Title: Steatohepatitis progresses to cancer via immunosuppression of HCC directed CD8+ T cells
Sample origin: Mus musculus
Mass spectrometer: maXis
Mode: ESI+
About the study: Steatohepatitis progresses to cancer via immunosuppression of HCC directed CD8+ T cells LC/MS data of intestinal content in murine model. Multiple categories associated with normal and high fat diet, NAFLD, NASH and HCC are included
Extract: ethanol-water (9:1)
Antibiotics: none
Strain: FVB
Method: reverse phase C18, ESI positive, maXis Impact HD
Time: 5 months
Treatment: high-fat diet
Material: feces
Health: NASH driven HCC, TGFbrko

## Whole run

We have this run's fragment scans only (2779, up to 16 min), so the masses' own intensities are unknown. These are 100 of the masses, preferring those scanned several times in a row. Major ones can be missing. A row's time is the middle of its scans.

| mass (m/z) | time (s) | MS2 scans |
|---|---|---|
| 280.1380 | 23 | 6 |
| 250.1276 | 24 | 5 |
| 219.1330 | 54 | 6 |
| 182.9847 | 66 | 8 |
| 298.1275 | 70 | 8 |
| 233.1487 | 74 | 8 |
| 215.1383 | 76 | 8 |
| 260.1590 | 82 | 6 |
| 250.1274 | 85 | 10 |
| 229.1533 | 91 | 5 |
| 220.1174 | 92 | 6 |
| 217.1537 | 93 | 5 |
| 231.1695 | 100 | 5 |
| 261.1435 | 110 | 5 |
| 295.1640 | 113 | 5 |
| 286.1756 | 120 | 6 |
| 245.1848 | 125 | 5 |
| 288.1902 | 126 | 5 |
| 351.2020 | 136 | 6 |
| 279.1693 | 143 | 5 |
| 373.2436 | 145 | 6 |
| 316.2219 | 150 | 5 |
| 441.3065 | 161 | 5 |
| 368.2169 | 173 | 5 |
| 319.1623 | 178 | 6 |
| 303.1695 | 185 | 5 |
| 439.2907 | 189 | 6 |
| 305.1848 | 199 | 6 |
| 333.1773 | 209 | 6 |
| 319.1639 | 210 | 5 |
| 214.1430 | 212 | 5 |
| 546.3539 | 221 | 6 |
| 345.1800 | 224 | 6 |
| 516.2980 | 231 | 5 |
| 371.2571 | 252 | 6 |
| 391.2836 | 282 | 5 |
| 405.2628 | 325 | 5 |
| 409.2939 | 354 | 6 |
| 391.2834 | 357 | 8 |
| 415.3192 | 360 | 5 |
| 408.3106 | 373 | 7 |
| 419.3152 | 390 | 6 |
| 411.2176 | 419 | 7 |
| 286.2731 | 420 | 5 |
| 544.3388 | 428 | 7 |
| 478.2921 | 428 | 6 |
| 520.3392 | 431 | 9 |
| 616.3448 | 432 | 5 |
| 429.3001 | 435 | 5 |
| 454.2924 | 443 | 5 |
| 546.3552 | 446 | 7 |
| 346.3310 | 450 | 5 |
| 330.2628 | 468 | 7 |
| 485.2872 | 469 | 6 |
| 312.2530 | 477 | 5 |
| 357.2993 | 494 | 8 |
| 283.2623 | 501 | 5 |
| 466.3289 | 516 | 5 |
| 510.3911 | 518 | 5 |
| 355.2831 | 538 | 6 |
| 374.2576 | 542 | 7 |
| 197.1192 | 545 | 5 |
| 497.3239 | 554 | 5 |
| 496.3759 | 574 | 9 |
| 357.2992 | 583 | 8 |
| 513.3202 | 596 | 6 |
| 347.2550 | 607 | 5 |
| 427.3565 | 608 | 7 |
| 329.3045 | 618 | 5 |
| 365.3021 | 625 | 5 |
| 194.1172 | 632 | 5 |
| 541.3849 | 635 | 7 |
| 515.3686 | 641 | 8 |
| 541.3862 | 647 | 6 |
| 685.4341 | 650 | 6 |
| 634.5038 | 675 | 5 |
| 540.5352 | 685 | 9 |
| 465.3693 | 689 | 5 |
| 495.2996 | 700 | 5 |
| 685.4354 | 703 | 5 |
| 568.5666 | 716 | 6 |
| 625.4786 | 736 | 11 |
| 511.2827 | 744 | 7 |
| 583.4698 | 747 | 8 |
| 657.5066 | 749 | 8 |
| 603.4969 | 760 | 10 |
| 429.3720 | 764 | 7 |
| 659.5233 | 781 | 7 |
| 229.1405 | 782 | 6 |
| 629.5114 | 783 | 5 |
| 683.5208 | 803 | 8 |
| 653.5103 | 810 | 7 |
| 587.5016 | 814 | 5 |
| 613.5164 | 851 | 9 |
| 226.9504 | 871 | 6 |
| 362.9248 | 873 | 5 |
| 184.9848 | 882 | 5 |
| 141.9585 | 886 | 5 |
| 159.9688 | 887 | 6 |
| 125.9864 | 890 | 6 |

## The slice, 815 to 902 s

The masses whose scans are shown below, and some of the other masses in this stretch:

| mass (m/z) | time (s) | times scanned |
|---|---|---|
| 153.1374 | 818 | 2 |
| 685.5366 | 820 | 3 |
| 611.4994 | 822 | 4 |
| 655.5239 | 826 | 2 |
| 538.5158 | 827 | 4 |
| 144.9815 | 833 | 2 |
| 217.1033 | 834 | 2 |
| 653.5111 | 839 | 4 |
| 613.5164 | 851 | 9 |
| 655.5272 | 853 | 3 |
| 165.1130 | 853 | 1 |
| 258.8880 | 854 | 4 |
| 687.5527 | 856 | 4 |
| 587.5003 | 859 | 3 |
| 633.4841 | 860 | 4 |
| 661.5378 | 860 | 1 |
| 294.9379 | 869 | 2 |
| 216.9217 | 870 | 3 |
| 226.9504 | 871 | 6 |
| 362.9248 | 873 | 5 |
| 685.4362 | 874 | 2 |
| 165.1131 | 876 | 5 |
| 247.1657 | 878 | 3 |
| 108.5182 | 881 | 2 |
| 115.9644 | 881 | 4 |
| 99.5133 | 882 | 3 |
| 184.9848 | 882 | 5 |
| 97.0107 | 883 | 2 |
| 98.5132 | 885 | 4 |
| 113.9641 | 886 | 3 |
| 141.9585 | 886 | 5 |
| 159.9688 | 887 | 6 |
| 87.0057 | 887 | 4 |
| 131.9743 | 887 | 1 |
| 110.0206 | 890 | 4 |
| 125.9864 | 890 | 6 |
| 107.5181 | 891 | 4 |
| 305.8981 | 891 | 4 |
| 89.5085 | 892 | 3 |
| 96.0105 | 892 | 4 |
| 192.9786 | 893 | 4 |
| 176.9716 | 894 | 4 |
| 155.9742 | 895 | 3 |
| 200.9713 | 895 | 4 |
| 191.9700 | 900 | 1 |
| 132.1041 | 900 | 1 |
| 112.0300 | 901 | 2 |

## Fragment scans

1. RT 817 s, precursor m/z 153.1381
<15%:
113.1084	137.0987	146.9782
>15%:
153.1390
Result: Best ion formula, uncertain: C9H17N2+. A better scan would help confirm this.

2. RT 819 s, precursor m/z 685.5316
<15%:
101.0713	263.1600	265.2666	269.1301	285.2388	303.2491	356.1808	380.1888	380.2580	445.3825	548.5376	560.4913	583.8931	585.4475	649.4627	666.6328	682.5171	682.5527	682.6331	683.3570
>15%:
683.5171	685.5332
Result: Small ions: 101.0713 C4H9N2O+. No formula scored well. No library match.

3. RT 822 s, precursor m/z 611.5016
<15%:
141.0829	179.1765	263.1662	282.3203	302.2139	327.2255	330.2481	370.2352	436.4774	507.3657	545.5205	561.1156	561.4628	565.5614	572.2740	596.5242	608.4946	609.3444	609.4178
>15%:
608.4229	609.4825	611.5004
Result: Best ion formula, uncertain: C40H67O4+. A better scan would help confirm this.

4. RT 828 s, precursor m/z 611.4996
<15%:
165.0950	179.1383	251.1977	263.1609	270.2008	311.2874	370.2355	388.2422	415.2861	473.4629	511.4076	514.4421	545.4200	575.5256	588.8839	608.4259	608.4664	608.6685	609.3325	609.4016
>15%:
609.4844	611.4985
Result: Best ion formula, uncertain: C40H67O4+. A better scan would help confirm this.

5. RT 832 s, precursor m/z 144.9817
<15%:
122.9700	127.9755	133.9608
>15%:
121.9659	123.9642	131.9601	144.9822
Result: Likely inorganic or metal-containing ion. Estimated probability 0.80.

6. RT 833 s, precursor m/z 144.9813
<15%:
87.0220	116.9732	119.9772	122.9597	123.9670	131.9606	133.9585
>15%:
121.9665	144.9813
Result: Likely inorganic or metal-containing ion. Estimated probability 0.80.

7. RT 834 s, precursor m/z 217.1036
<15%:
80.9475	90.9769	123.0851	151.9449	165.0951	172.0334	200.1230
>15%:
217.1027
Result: Likely inorganic or metal-containing ion. A better scan would help confirm this. Estimated probability 0.76.

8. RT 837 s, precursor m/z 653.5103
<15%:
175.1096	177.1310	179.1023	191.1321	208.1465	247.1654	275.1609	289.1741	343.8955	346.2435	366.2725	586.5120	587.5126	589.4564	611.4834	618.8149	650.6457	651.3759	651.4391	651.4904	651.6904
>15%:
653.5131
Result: Best ion formula, uncertain: C40H70NaO5+. Another ion of the same compound would help confirm this.

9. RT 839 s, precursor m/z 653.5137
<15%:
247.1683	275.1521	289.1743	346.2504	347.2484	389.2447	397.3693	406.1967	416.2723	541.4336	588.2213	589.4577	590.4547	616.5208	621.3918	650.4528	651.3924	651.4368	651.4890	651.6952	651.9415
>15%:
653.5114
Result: Best ion formula, uncertain: C40H70NaO5+. Another ion of the same compound would help confirm this.

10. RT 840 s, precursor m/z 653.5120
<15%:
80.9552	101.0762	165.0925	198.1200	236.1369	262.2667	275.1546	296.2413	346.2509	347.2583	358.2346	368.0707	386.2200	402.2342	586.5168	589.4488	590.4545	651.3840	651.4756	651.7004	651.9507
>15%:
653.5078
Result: Best ion formula, uncertain: C40H70NaO5+. Another ion of the same compound would help confirm this.

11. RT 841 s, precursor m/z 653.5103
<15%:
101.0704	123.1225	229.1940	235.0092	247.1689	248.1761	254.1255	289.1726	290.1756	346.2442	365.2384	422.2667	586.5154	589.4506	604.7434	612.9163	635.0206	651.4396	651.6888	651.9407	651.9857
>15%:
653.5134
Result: Best ion formula, uncertain: C40H70NaO5+. Another ion of the same compound would help confirm this.

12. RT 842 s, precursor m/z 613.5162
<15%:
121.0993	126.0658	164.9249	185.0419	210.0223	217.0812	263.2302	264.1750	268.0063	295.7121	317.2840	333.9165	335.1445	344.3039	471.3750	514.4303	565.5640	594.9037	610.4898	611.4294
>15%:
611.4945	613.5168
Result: Best ion formula, uncertain: C40H69O4+. A better scan would help confirm this.

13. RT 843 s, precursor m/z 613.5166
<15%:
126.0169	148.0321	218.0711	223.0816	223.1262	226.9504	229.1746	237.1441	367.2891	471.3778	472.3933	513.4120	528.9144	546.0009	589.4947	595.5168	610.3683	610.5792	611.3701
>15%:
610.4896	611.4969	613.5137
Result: Best ion formula, uncertain: C40H69O4+. A better scan would help confirm this.

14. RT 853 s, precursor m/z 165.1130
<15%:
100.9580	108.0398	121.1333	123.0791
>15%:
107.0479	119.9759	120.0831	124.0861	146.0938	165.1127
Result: Best ion formula, uncertain: C8H13N4+.

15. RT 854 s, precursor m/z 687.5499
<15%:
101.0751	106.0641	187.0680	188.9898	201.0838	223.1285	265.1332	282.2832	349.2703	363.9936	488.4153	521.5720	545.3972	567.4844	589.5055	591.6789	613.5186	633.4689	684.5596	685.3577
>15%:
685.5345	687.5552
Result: Small ions: 106.0641 C7H8N+. No formula scored well. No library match.

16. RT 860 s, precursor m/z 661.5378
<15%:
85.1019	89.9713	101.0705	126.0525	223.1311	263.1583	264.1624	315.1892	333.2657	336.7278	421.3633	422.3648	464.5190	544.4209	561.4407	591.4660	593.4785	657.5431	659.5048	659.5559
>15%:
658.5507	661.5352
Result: Losses from the precursor: C5H8 to 593.4785. Small ions: 101.0705 C4H9N2O+, 85.1019 C6H13+. No formula scored well. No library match.

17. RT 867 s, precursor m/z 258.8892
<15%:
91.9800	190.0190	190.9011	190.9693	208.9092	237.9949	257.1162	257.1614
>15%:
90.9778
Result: Likely inorganic or metal-containing ion. Estimated probability 0.80.

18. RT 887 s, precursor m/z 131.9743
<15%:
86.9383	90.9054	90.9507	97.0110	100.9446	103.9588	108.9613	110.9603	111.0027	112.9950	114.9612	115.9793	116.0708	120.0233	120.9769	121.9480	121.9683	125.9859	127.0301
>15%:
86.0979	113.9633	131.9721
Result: Likely inorganic or metal-containing ion. Estimated probability 0.80.

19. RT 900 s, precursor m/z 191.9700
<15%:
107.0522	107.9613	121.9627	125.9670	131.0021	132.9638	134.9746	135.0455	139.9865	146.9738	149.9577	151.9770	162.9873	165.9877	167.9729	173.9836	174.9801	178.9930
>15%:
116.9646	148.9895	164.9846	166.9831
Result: Likely inorganic or metal-containing ion. A better scan would help confirm this. Estimated probability 0.74.

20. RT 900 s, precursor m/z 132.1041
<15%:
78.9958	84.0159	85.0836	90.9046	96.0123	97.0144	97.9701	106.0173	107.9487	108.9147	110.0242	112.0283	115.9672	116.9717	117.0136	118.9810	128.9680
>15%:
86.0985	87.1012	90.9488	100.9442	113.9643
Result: Losses from the precursor: CH2O2 to 86.0985. No formula scored well. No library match.

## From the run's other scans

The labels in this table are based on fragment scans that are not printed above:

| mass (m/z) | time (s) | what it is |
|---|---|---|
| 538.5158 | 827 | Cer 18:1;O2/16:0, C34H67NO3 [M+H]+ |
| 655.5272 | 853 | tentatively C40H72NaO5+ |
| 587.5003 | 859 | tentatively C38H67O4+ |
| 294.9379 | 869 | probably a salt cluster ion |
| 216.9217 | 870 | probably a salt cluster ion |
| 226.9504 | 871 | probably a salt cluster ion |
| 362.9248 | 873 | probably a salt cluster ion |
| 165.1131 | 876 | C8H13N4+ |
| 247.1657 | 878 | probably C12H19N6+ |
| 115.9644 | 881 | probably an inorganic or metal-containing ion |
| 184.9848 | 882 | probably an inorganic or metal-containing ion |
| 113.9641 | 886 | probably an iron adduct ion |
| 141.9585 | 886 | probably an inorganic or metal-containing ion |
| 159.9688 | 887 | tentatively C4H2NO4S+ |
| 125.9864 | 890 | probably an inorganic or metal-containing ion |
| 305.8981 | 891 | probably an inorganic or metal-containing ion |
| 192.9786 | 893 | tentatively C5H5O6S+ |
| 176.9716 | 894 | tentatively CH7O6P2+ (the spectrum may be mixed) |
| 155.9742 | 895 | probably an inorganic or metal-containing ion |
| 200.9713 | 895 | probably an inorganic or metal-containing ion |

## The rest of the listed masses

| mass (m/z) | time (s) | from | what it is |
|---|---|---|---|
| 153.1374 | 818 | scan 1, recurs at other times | tentatively C9H17N2+ (perhaps background, or a peak's tail) |
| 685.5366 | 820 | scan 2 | unknown |
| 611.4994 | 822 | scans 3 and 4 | tentatively C40H67O4+ |
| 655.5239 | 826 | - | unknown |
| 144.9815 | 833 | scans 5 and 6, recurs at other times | probably an inorganic or metal-containing ion (perhaps background, or a peak's tail) |
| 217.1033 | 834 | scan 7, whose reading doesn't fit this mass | unknown |
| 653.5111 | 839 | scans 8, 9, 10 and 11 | tentatively C40H70NaO5+ |
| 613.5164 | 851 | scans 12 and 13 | tentatively C40H69O4+ |
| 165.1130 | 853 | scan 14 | tentatively C8H13N4+ |
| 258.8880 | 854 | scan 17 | probably an inorganic or metal-containing ion |
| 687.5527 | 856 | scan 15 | unknown |
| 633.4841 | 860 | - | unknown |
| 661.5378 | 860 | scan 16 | unknown |
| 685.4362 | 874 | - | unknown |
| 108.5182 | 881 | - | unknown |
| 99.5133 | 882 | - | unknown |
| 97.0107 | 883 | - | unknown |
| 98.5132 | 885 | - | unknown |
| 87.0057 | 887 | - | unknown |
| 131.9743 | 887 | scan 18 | probably an inorganic or metal-containing ion |
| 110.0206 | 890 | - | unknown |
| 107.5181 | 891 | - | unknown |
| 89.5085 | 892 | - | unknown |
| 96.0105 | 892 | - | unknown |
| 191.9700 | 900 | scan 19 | probably an inorganic or metal-containing ion |
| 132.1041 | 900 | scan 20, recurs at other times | unknown (perhaps background, or a peak's tail) |
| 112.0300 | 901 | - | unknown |